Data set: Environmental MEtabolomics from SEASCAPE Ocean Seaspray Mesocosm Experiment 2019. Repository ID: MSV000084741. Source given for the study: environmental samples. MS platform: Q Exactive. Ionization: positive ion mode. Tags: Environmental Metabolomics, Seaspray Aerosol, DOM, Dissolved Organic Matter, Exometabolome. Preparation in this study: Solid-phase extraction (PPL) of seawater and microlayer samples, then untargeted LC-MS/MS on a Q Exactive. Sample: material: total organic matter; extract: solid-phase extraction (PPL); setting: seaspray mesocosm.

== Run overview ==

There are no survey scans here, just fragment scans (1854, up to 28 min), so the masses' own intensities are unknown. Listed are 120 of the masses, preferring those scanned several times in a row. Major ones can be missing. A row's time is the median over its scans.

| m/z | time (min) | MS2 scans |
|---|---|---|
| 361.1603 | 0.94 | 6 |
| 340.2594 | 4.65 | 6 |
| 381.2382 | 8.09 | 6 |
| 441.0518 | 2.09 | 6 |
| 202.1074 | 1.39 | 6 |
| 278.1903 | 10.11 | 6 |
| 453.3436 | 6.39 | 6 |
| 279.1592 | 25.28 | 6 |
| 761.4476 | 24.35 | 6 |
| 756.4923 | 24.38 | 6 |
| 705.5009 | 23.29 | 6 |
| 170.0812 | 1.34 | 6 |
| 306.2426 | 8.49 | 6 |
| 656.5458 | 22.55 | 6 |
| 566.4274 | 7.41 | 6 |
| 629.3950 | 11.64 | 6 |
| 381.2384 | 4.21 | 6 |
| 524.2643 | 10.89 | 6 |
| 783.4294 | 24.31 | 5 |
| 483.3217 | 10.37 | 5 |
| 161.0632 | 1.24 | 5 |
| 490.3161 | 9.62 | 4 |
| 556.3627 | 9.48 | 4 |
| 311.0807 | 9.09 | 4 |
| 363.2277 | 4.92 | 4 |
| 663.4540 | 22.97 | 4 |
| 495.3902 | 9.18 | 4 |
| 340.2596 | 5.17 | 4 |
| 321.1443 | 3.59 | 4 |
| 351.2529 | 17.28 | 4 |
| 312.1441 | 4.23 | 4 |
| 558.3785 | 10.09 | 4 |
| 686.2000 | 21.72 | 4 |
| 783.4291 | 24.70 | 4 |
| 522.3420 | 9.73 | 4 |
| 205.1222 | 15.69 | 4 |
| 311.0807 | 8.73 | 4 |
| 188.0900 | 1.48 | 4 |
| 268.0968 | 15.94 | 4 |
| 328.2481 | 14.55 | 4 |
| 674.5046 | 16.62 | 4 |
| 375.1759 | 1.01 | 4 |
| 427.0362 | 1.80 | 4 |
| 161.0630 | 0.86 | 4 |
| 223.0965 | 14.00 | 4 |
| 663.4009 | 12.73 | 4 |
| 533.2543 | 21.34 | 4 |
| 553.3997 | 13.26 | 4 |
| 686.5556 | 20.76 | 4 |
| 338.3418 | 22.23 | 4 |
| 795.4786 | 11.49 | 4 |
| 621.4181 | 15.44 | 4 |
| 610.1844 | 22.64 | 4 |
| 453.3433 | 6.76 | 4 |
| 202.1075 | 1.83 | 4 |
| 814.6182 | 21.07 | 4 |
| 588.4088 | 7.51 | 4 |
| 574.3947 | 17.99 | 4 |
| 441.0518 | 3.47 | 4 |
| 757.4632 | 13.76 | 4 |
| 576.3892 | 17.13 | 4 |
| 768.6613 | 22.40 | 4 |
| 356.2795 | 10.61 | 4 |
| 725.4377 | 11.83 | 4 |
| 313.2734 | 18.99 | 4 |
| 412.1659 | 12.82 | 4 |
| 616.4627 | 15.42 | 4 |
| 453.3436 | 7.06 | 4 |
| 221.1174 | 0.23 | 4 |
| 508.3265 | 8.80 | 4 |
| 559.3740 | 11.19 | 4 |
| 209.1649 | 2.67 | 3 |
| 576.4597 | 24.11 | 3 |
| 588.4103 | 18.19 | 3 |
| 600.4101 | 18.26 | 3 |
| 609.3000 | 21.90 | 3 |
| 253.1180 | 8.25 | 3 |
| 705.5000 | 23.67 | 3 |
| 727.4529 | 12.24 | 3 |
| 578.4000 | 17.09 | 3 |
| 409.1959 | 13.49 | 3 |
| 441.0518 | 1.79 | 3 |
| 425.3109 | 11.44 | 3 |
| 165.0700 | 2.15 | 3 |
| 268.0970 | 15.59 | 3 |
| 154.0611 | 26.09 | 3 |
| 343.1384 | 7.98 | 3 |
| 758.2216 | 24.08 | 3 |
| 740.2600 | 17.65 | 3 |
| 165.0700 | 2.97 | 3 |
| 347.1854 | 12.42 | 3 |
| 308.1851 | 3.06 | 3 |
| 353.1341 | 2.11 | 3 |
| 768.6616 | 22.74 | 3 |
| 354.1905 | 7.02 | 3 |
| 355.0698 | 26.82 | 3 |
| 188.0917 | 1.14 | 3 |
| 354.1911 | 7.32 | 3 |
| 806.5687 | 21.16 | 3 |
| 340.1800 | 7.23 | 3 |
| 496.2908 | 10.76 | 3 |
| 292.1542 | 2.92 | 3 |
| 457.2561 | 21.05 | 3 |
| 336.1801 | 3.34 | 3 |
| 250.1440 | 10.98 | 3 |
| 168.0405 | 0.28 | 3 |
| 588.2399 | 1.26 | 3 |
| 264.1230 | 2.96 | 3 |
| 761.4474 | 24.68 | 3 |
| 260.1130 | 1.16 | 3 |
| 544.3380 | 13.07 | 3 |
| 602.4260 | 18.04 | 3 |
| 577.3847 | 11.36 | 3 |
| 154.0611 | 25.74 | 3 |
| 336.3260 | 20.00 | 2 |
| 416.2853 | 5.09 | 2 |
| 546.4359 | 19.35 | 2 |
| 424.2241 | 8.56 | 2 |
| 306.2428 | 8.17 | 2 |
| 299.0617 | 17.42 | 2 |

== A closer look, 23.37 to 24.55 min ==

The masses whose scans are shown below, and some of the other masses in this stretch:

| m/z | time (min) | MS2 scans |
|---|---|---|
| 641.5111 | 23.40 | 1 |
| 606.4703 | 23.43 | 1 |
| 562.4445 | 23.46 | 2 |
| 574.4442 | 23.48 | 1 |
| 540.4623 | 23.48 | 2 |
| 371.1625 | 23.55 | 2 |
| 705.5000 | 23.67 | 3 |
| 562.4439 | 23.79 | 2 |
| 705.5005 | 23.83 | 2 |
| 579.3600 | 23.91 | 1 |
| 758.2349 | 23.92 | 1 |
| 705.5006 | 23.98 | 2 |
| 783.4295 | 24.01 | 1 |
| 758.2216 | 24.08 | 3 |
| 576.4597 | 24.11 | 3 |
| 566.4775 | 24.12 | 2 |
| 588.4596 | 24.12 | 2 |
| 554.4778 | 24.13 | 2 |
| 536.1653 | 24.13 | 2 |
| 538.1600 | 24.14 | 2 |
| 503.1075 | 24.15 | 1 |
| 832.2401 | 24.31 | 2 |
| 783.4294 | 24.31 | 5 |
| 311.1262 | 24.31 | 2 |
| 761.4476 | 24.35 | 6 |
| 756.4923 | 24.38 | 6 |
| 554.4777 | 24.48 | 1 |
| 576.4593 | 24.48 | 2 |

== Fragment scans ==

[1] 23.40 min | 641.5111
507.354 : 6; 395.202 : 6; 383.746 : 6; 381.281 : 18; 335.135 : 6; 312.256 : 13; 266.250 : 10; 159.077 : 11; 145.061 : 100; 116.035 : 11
Tentative composition C36H69N2O7+. A better scan would help confirm this.
Annotated peaks:
  m/z 116.035 C4H6NO3+
  m/z 145.061 C5H9N2O3+
  m/z 159.077 C6H11N2O3+
  m/z 312.256 C21H32N2+•

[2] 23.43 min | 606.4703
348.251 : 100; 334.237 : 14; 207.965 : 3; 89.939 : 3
Tentative composition C34H65NNaO6+. This ion alone may not settle the call.
Annotated peaks:
  m/z 348.251 C19H35NNaO3+

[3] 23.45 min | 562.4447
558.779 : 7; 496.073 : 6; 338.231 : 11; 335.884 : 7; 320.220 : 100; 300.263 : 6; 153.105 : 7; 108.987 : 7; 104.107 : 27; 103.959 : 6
Ion C32H61NNaO5+, likely [M+Na]+ of C32H61NO5; structure open. Class: Carboxylic acids and derivatives. A better scan would help confirm this.
Annotated peaks:
  m/z 104.107 C5H14NO+
  m/z 320.220 C17H31NNaO3+
  m/z 338.231 C17H33NNaO4+

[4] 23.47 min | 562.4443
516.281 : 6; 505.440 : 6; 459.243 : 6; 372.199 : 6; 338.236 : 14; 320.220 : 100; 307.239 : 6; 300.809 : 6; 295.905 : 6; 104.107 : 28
Ion C32H61NNaO5+, likely [M+Na]+ of C32H61NO5; structure open. Class: Carboxylic acids and derivatives. A better scan would help confirm this.
Annotated peaks:
  m/z 104.107 C5H14NO+
  m/z 320.220 C17H31NNaO3+

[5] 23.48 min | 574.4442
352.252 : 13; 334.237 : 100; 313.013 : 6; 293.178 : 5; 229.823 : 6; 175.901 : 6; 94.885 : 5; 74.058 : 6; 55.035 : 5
Tentative composition C33H61NNaO5+. A better scan would help confirm this.
Annotated peaks:
  m/z 334.237 C20H32NO3+

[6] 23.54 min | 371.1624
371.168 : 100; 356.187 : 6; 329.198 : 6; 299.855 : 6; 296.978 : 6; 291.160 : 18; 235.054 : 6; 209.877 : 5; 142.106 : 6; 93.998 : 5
Reads as siloxane background ion. A better scan would help confirm this.

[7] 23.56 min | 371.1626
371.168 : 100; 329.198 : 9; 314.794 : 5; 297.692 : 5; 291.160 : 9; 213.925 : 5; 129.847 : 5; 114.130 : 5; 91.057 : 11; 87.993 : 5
Reads as siloxane background ion. A better scan would help confirm this.

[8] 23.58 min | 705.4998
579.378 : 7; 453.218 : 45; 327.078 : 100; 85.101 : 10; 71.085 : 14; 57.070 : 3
Tentative composition C45H70O4P+. Class: Organic phosphoric acids and derivatives.
Structure candidates for C45H69O4P [M+H]+, most likely first:
  tris(2-nonylphenyl) phosphate, CCCCCCCCCc1ccccc1OP(=O)(Oc1ccccc1CCCCCCCCC)Oc1ccccc1CCCCCCCCC: 9%
  tris[2-(7-methyloctyl)phenyl] phosphate, CC(C)CCCCCCc1ccccc1OP(=O)(Oc1ccccc1CCCCCCC(C)C)Oc1ccccc1CCCCCCC(C)C: 7%
  tris(4-nonylphenyl) phosphate, CCCCCCCCCc1ccc(OP(=O)(Oc2ccc(CCCCCCCCC)cc2)Oc2ccc(CCCCCCCCC)cc2)cc1: 7%
  CCCCCCC(C)(C)c1ccc(OP(=O)(Oc2ccc(C(C)(C)CCCCCC)cc2)Oc2ccc(C(C)(C)CCCCCC)cc2)cc1 (in silico): 4%
  something else: 73%
Annotated peaks:
  m/z 71.085 C5H11+
  m/z 85.101 C6H13+
  m/z 327.078 C18H16O4P+
  m/z 453.218 C27H34O4P+

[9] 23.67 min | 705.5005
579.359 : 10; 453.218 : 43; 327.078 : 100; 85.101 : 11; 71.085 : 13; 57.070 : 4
Tentative composition C45H70O4P+. Class: Organic phosphoric acids and derivatives.
Structure candidates for C45H69O4P [M+H]+, most likely first:
  tris(2-nonylphenyl) phosphate, CCCCCCCCCc1ccccc1OP(=O)(Oc1ccccc1CCCCCCCCC)Oc1ccccc1CCCCCCCCC: 9%
  tris[2-(7-methyloctyl)phenyl] phosphate, CC(C)CCCCCCc1ccccc1OP(=O)(Oc1ccccc1CCCCCCC(C)C)Oc1ccccc1CCCCCCC(C)C: 7%
  tris(4-nonylphenyl) phosphate, CCCCCCCCCc1ccc(OP(=O)(Oc2ccc(CCCCCCCCC)cc2)Oc2ccc(CCCCCCCCC)cc2)cc1: 7%
  CCCCCCC(C)(C)c1ccc(OP(=O)(Oc2ccc(C(C)(C)CCCCCC)cc2)Oc2ccc(C(C)(C)CCCCCC)cc2)cc1 (in silico): 4%
  something else: 73%
Annotated peaks:
  m/z 71.085 C5H11+
  m/z 85.101 C6H13+
  m/z 327.078 C18H16O4P+
  m/z 453.218 C27H34O4P+
  m/z 579.359 C36H52O4P+

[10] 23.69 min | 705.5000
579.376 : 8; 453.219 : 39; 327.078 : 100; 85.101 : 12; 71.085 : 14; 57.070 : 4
Tentative composition C45H70O4P+. Class: Organic phosphoric acids and derivatives.
Structure candidates for C45H69O4P [M+H]+, most likely first:
  tris(2-nonylphenyl) phosphate, CCCCCCCCCc1ccccc1OP(=O)(Oc1ccccc1CCCCCCCCC)Oc1ccccc1CCCCCCCCC: 9%
  tris[2-(7-methyloctyl)phenyl] phosphate, CC(C)CCCCCCc1ccccc1OP(=O)(Oc1ccccc1CCCCCCC(C)C)Oc1ccccc1CCCCCCC(C)C: 7%
  tris(4-nonylphenyl) phosphate, CCCCCCCCCc1ccc(OP(=O)(Oc2ccc(CCCCCCCCC)cc2)Oc2ccc(CCCCCCCCC)cc2)cc1: 7%
  CCCCCCC(C)(C)c1ccc(OP(=O)(Oc2ccc(C(C)(C)CCCCCC)cc2)Oc2ccc(C(C)(C)CCCCCC)cc2)cc1 (in silico): 4%
  something else: 73%
Annotated peaks:
  m/z 71.085 C5H11+
  m/z 85.101 C6H13+
  m/z 327.078 C18H16O4P+
  m/z 453.219 C27H34O4P+

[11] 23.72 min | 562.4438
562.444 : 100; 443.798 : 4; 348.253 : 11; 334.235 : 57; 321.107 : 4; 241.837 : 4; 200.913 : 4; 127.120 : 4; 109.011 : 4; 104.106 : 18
Ion C32H61NNaO5+, likely [M+Na]+ of C32H61NO5; structure open. Class: Carboxylic acids and derivatives. A better scan would help confirm this.
Structure candidates for C32H61NO5 [M+Na]+, most likely first:
  2-(8-tetradecanoyloxyhexadecanoylamino)acetic acid, CCCCCCCCCCCCCC(=O)OC(CCCCCCCC)CCCCCCC(=O)NCC(=O)O: 13%
  CC(C)CCCCCCCCCCC(=O)OC(CCCCCCCCCCC(C)C)CC(=O)NCC(=O)O: 6%
  CCCCCCCCCCCCCC(=O)OC(CCCCCCCCCCCCC)CC(=O)NCC(=O)O (in silico): 5%
  something else: 76%
Annotated peaks:
  m/z 104.106 C5H14NO+
  m/z 334.235 C18H33NNaO3+
  m/z 562.444 precursor

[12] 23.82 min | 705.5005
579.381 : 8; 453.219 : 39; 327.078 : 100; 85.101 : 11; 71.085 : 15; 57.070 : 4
Tentative composition C45H70O4P+. Class: Organic phosphoric acids and derivatives.
Structure candidates for C45H69O4P [M+H]+, most likely first:
  tris(2-nonylphenyl) phosphate, CCCCCCCCCc1ccccc1OP(=O)(Oc1ccccc1CCCCCCCCC)Oc1ccccc1CCCCCCCCC: 9%
  tris[2-(7-methyloctyl)phenyl] phosphate, CC(C)CCCCCCc1ccccc1OP(=O)(Oc1ccccc1CCCCCCC(C)C)Oc1ccccc1CCCCCCC(C)C: 7%
  tris(4-nonylphenyl) phosphate, CCCCCCCCCc1ccc(OP(=O)(Oc2ccc(CCCCCCCCC)cc2)Oc2ccc(CCCCCCCCC)cc2)cc1: 7%
  CCCCCCC(C)(C)c1ccc(OP(=O)(Oc2ccc(C(C)(C)CCCCCC)cc2)Oc2ccc(C(C)(C)CCCCCC)cc2)cc1 (in silico): 4%
  something else: 73%
Annotated peaks:
  m/z 57.070 C4H9+
  m/z 71.085 C5H11+
  m/z 85.101 C6H13+
  m/z 327.078 C18H16O4P+
  m/z 453.219 C27H34O4P+

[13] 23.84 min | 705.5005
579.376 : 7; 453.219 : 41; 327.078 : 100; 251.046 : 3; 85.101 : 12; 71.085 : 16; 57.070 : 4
Tentative composition C45H70O4P+. Class: Organic phosphoric acids and derivatives.
Structure candidates for C45H69O4P [M+H]+, most likely first:
  tris(2-nonylphenyl) phosphate, CCCCCCCCCc1ccccc1OP(=O)(Oc1ccccc1CCCCCCCCC)Oc1ccccc1CCCCCCCCC: 9%
  tris[2-(7-methyloctyl)phenyl] phosphate, CC(C)CCCCCCc1ccccc1OP(=O)(Oc1ccccc1CCCCCCC(C)C)Oc1ccccc1CCCCCCC(C)C: 7%
  tris(4-nonylphenyl) phosphate, CCCCCCCCCc1ccc(OP(=O)(Oc2ccc(CCCCCCCCC)cc2)Oc2ccc(CCCCCCCCC)cc2)cc1: 7%
  CCCCCCC(C)(C)c1ccc(OP(=O)(Oc2ccc(C(C)(C)CCCCCC)cc2)Oc2ccc(C(C)(C)CCCCCC)cc2)cc1 (in silico): 4%
  something else: 73%
Annotated peaks:
  m/z 71.085 C5H11+
  m/z 85.101 C6H13+
  m/z 327.078 C18H16O4P+
  m/z 453.219 C27H34O4P+

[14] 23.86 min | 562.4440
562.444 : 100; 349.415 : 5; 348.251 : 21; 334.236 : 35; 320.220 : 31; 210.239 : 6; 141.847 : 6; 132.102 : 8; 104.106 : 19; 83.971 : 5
Ion C32H61NNaO5+, likely [M+Na]+ of C32H61NO5; structure open. Class: Carboxylic acids and derivatives. A better scan would help confirm this.
Structure candidates for C32H61NO5 [M+Na]+, most likely first:
  2-(8-pentadecanoyloxypentadecanoylamino)acetic acid, CCCCCCCCCCCCCCC(=O)OC(CCCCCCC)CCCCCCC(=O)NCC(=O)O: 11%
  2-(8-tetradecanoyloxyhexadecanoylamino)acetic acid, CCCCCCCCCCCCCC(=O)OC(CCCCCCCC)CCCCCCC(=O)NCC(=O)O: 6%
  CC(C)CCCCCCCCCCCC(=O)OC(CCCCCCCCCC(C)C)CC(=O)NCC(=O)O: 6%
  CC(C)CCCCCCCCCCCC(CC(=O)NCC(=O)O)OC(=O)CCCCCCCCCC(C)C (in silico): 4%
  CCCCCCCCCCCCCC(=O)OC(CCCCCCCCCCCCC)CC(=O)NCC(=O)O (in silico): 3%
  something else: 70%
Annotated peaks:
  m/z 104.106 C5H14NO+
  m/z 132.102 C6H14NO2+
  m/z 320.220 C17H31NNaO3+
  m/z 334.236 C18H33NNaO3+
  m/z 348.251 C19H35NNaO3+
  m/z 562.444 precursor

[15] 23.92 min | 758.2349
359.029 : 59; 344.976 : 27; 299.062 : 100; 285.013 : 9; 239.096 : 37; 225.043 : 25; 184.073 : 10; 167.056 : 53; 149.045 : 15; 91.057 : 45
Reads as siloxane background ion.

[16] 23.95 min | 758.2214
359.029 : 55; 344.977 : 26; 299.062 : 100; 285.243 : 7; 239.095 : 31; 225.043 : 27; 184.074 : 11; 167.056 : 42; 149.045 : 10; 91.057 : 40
Reads as siloxane background ion.

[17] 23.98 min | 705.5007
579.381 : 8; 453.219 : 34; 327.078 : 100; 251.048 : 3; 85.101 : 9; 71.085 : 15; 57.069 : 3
Tentative composition C45H70O4P+. Class: Organic phosphoric acids and derivatives.
Structure candidates for C45H69O4P [M+H]+, most likely first:
  tris(2-nonylphenyl) phosphate, CCCCCCCCCc1ccccc1OP(=O)(Oc1ccccc1CCCCCCCCC)Oc1ccccc1CCCCCCCCC: 9%
  tris[2-(7-methyloctyl)phenyl] phosphate, CC(C)CCCCCCc1ccccc1OP(=O)(Oc1ccccc1CCCCCCC(C)C)Oc1ccccc1CCCCCCC(C)C: 7%
  tris(4-nonylphenyl) phosphate, CCCCCCCCCc1ccc(OP(=O)(Oc2ccc(CCCCCCCCC)cc2)Oc2ccc(CCCCCCCCC)cc2)cc1: 7%
  CCCCCCC(C)(C)c1ccc(OP(=O)(Oc2ccc(C(C)(C)CCCCCC)cc2)Oc2ccc(C(C)(C)CCCCCC)cc2)cc1 (in silico): 4%
  something else: 73%
Annotated peaks:
  m/z 71.085 C5H11+
  m/z 85.101 C6H13+
  m/z 327.078 C18H16O4P+
  m/z 453.219 C27H34O4P+

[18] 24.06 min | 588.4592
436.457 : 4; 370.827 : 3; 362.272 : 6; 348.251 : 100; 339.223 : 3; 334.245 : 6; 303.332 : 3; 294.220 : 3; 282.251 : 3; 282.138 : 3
Ion C34H63NNaO5+, likely [M+Na]+ of C34H63NO5; structure open. Class: Carboxylic acids and derivatives. A better scan would help confirm this.
Structure candidates for C34H63NO5 [M+Na]+, most likely first:
  CC(C)CCCCCCCC=CCCC(=O)OC(CCCCCCCCCCCC(C)C)CC(=O)NCC(=O)O: 28%
  CCCCCC=CCCCCCCCC(=O)OC(CCCCCCCC)CCCCCCCC(=O)NCC(=O)O: 13%
  2-[9-[(Z)-tetradec-9-enoyl]oxyoctadecanoylamino]acetic acid, CCCCC=CCCCCCCCC(=O)OC(CCCCCCCCC)CCCCCCCC(=O)NCC(=O)O: 3%
  something else: 56%
Annotated peaks:
  m/z 348.251 C19H35NNaO3+

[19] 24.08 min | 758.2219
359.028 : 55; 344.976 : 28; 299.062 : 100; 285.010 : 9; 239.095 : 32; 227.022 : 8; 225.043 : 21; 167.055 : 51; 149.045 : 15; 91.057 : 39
Reads as siloxane background ion.

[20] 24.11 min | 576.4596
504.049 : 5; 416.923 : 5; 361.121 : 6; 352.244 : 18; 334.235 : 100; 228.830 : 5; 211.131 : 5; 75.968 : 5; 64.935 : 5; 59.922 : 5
Ion C33H63NNaO5+, likely [M+Na]+ of C33H63NO5; structure open. Class: Carboxylic acids and derivatives. A better scan would help confirm this.
Structure candidates for C33H63NO5 [M+Na]+, most likely first:
  Topostin B-553, CCCCCCCCCCCCCC(CC(=O)NCC(=O)O)OC(=O)CCCCCCCCCCCC(C)C: 26%
  NAGly 15:0/16:0, CCCCCCCCCCCCCCC(=O)OC(CCCCCCCC)CCCCCCC(=O)NCC(=O)O: 24%
  CC(C)CCCCCCCCCCCC(=O)OC(CCCCCCCCCCC(C)C)CC(=O)NCC(=O)O: 7%
  CC(C)CCCCCCCCCCCC(CC(=O)NCC(=O)O)OC(=O)CCCCCCCCCCC(C)C: 5%
  something else: 38%
Annotated peaks:
  m/z 211.131 C10H20NaO3+
  m/z 334.235 C18H33NNaO3+

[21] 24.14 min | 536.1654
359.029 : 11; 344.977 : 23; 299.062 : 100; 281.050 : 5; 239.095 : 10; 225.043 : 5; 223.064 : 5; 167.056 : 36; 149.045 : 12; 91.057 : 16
Reads as siloxane background ion.

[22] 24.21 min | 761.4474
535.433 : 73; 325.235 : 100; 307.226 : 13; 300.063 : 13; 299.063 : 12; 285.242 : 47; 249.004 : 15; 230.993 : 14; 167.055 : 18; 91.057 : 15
Ion C37H70NaO12S+, likely [M+Na]+ of C37H70O12S; structure open. Class: Glycerolipids.
Annotated peaks:
  m/z 91.057 C4H11S+
  m/z 167.055 C5H11O6+
  m/z 285.242 C17H33O3+
  m/z 307.226 C19H31O3+
  m/z 325.235 C17H34NaO4+
  m/z 535.433 C31H60NaO5+

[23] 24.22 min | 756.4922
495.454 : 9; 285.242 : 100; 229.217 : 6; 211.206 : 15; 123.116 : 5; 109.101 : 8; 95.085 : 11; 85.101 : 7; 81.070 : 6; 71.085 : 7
Comes out with scan 22, and together they fit one molecule, C37H70O12S, as [M+Na]+ there and [M+NH4]+ here. Probably SQDG 28:0, C37H70O12S, as [M+NH4]+.
Annotated peaks:
  m/z 71.085 C5H11+
  m/z 81.070 C6H9+
  m/z 85.101 C6H13+
  m/z 95.085 C7H11+
  m/z 109.101 C8H13+
  m/z 123.116 C9H15+
  m/z 211.206 C14H27O+
  m/z 229.217 C14H29O2+
  m/z 285.242 C17H33O3+

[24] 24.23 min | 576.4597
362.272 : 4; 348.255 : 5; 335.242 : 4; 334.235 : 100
Ion C33H63NNaO5+, likely [M+Na]+ of C33H63NO5; structure open. Class: Carboxylic acids and derivatives. A better scan would help confirm this.
Structure candidates for C33H63NO5 [M+Na]+, most likely first:
  CC(C)CCCCCCCCCCCC(CC(=O)NCC(=O)O)OC(=O)CCCCCCCCCCC(C)C: 17%
  2-(9-tetradecanoyloxyheptadecanoylamino)acetic acid, CCCCCCCCCCCCCC(=O)OC(CCCCCCCC)CCCCCCCC(=O)NCC(=O)O: 8%
  CCCCCCCCCCCCCC(=O)OC(CCCCCCCCCCCC(C)C)CC(=O)NCC(=O)O: 3%
  something else: 72%
Annotated peaks:
  m/z 334.235 C18H33NNaO3+

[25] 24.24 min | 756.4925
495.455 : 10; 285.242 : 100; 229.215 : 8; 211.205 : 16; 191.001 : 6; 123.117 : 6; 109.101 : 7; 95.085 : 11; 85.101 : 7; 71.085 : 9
Appears at about the same time as scan 22, and the two masses fit one molecule, C37H70O12S, as [M+Na]+ there and [M+NH4]+ here. Probably SQDG 28:0, C37H70O12S, as [M+NH4]+.
Annotated peaks:
  m/z 71.085 C5H11+
  m/z 85.101 C6H13+
  m/z 95.085 C7H11+
  m/z 109.101 C8H13+
  m/z 123.117 C9H15+
  m/z 191.001 C6H7O5S+
  m/z 211.205 C14H27O+
  m/z 229.215 C14H29O2+
  m/z 285.242 C17H33O3+
  m/z 495.455 C35H59O+

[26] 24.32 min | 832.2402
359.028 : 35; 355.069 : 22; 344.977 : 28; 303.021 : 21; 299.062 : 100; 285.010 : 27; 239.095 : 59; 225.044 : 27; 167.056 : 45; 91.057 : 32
Reads as siloxane background ion.

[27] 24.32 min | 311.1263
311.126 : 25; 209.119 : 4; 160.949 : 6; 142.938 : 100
Tentative composition C14H28ClOS2+. A better scan would help confirm this.
Annotated peaks:
  m/z 142.938 C2H4ClOS2+
  m/z 311.126 precursor

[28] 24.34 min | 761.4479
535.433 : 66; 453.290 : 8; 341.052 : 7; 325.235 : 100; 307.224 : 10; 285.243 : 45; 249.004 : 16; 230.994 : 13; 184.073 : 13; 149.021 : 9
Appears at about the same time as scan 23, and together they fit one molecule, C37H70O12S, as [M+NH4]+ there and [M+Na]+ here. Tentatively the lipid SQDG 28:0 (C37H70O12S, [M+Na]+).
Annotated peaks:
  m/z 149.021 C6H6NaO3+
  m/z 249.004 C6H10NaO7S+
  m/z 307.224 C17H32NaO3+
  m/z 325.235 C17H34NaO4+
  m/z 341.052 C9H18NaO10S+
  m/z 535.433 C31H60NaO5+

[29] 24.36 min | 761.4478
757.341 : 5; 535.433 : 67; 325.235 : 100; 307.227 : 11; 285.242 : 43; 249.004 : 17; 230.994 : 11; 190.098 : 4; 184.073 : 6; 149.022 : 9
Appears at about the same time as scan 23, and together they fit one molecule, C37H70O12S, as [M+NH4]+ there and [M+Na]+ here. Tentatively the lipid SQDG 28:0 (C37H70O12S, [M+Na]+).
Annotated peaks:
  m/z 149.022 C6H6NaO3+
  m/z 230.994 C6H8NaO6S+
  m/z 249.004 C6H10NaO7S+
  m/z 285.242 C17H33O3+
  m/z 307.227 C19H31O3+
  m/z 325.235 C17H34NaO4+
  m/z 535.433 C31H60NaO5+

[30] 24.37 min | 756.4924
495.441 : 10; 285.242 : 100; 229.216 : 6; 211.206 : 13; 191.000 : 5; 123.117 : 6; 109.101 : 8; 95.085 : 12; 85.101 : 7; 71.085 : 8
Appears at about the same time as scan 22, and together they fit one molecule, C37H70O12S, as [M+Na]+ there and [M+NH4]+ here. Probably SQDG 28:0, C37H70O12S, as [M+NH4]+.
Annotated peaks:
  m/z 71.085 C5H11+
  m/z 85.101 C6H13+
  m/z 95.085 C7H11+
  m/z 109.101 C8H13+
  m/z 123.117 C9H15+
  m/z 191.000 C6H7O5S+
  m/z 211.206 C14H27O+
  m/z 229.216 C14H29O2+
  m/z 285.242 C17H33O3+
  m/z 495.441 C31H59O4+

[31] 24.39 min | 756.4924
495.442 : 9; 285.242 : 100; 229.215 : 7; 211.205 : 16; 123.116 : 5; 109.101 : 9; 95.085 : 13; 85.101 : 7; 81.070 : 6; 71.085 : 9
Comes out with scan 22, and the two masses fit one molecule, C37H70O12S, as [M+Na]+ there and [M+NH4]+ here. Probably SQDG 28:0, C37H70O12S, as [M+NH4]+.
Annotated peaks:
  m/z 71.085 C5H11+
  m/z 81.070 C6H9+
  m/z 85.101 C6H13+
  m/z 95.085 C7H11+
  m/z 109.101 C8H13+
  m/z 123.116 C9H15+
  m/z 211.205 C14H27O+
  m/z 285.242 C17H33O3+
  m/z 495.442 C31H59O4+

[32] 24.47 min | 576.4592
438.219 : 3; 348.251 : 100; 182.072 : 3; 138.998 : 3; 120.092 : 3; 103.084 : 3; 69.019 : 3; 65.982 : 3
Ion C33H63NNaO5+, likely [M+Na]+ of C33H63NO5; structure open. Class: Carboxylic acids and derivatives. A better scan would help confirm this.
Structure candidates for C33H63NO5 [M+Na]+, most likely first:
  Topostin B-553, CCCCCCCCCCCCCC(CC(=O)NCC(=O)O)OC(=O)CCCCCCCCCCCC(C)C: 26%
  NAGly 15:0/16:0, CCCCCCCCCCCCCCC(=O)OC(CCCCCCCC)CCCCCCC(=O)NCC(=O)O: 24%
  CC(C)CCCCCCCCCCCC(=O)OC(CCCCCCCCCCC(C)C)CC(=O)NCC(=O)O: 7%
  CC(C)CCCCCCCCCCCC(CC(=O)NCC(=O)O)OC(=O)CCCCCCCCCCC(C)C: 5%
  something else: 38%
Annotated peaks:
  m/z 348.251 C19H35NNaO3+

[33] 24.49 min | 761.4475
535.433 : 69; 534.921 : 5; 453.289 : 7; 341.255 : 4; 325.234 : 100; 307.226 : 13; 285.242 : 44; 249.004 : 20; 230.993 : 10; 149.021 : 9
This mass peaks at the same time as that of scan 23, and the two masses fit one molecule, C37H70O12S, as [M+NH4]+ there and [M+Na]+ here. Tentatively the lipid SQDG 28:0 (C37H70O12S, [M+Na]+).
Annotated peaks:
  m/z 149.021 C6H6NaO3+
  m/z 230.993 C6H8NaO6S+
  m/z 285.242 C17H33O3+
  m/z 325.234 C17H34NaO4+
  m/z 453.289 C22H45O7S+
  m/z 535.433 C31H60NaO5+

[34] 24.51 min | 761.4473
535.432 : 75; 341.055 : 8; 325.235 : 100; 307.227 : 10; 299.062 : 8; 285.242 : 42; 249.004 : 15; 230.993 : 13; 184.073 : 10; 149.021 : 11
This mass peaks at the same time as that of scan 23, and together they fit one molecule, C37H70O12S, as [M+NH4]+ there and [M+Na]+ here. Tentatively the lipid SQDG 28:0 (C37H70O12S, [M+Na]+).
Annotated peaks:
  m/z 149.021 C6H6NaO3+
  m/z 285.242 C17H33O3+
  m/z 307.227 C19H31O3+
  m/z 325.235 C17H34NaO4+
  m/z 535.432 C31H60NaO5+

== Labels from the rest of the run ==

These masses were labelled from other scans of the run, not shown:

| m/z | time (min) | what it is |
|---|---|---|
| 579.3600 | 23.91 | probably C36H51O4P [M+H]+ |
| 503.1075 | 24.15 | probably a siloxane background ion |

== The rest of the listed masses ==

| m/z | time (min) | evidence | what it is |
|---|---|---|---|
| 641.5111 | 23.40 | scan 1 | tentatively C36H69N2O7+ |
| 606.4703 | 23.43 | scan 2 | tentatively C34H65NNaO6+ |
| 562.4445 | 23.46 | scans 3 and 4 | probably C32H61NO5 [M+Na]+ |
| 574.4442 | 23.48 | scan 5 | tentatively C33H61NNaO5+ |
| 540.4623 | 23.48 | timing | probably [M+H]+ of the molecule that gives 562.4445 (C32H61NO5) |
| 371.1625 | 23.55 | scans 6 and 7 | probably a siloxane background ion |
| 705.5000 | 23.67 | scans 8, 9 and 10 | tentatively C45H70O4P+ |
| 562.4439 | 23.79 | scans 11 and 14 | probably C32H61NO5 [M+Na]+ |
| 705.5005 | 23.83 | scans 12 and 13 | tentatively C45H70O4P+ |
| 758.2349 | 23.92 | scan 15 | probably a siloxane background ion |
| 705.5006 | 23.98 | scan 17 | tentatively C45H70O4P+ |
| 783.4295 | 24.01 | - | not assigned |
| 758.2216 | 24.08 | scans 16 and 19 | probably a siloxane background ion |
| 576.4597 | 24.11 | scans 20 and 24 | probably C33H63NO5 [M+Na]+ |
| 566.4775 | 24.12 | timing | probably [M+H]+ of the molecule that gives 588.4596 (C34H63NO5) |
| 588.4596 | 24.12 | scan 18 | probably C34H63NO5 [M+Na]+ |
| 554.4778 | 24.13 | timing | probably [M+H]+ of the molecule that gives 576.4597 (C33H63NO5) |
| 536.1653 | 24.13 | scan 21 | probably a siloxane background ion |
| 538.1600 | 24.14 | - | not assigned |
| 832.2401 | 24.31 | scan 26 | probably a siloxane background ion |
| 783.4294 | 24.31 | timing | probably [M+2Na-H]+ of the molecule that gives 756.4923 (likely SQDG 28:0) |
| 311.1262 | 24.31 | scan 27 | tentatively C14H28ClOS2+ |
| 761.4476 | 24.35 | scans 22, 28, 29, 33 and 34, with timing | probably [M+Na]+ of the molecule that gives 756.4923 (likely SQDG 28:0) |
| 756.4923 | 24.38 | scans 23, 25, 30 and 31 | likely SQDG 28:0, C37H70O12S [M+NH4]+ |
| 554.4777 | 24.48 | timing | probably [M+H]+ of the molecule that gives 576.4593 (C33H63NO5) |
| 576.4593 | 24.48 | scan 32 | probably C33H63NO5 [M+Na]+ |

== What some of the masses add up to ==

- At 23.46 min, 2 masses probably come from one molecule, C32H61NO5: 562.4445 [M+Na]+ and 540.4623 [M+H]+.
- At 24.11 min, 2 masses probably come from one molecule, C33H63NO5: 576.4597 [M+Na]+ and 554.4778 [M+H]+.
- At 24.12 min, 2 masses probably come from one molecule, C34H63NO5: 588.4596 [M+Na]+ and 566.4775 [M+H]+.
- At 24.38 min, 3 masses probably come from one molecule, likely SQDG 28:0 (C37H70O12S): 756.4923 [M+NH4]+, 761.4476 [M+Na]+ and 783.4294 [M+2Na-H]+.
- At 24.48 min, 2 masses probably come from one molecule, C33H63NO5: 576.4593 [M+Na]+ and 554.4777 [M+H]+.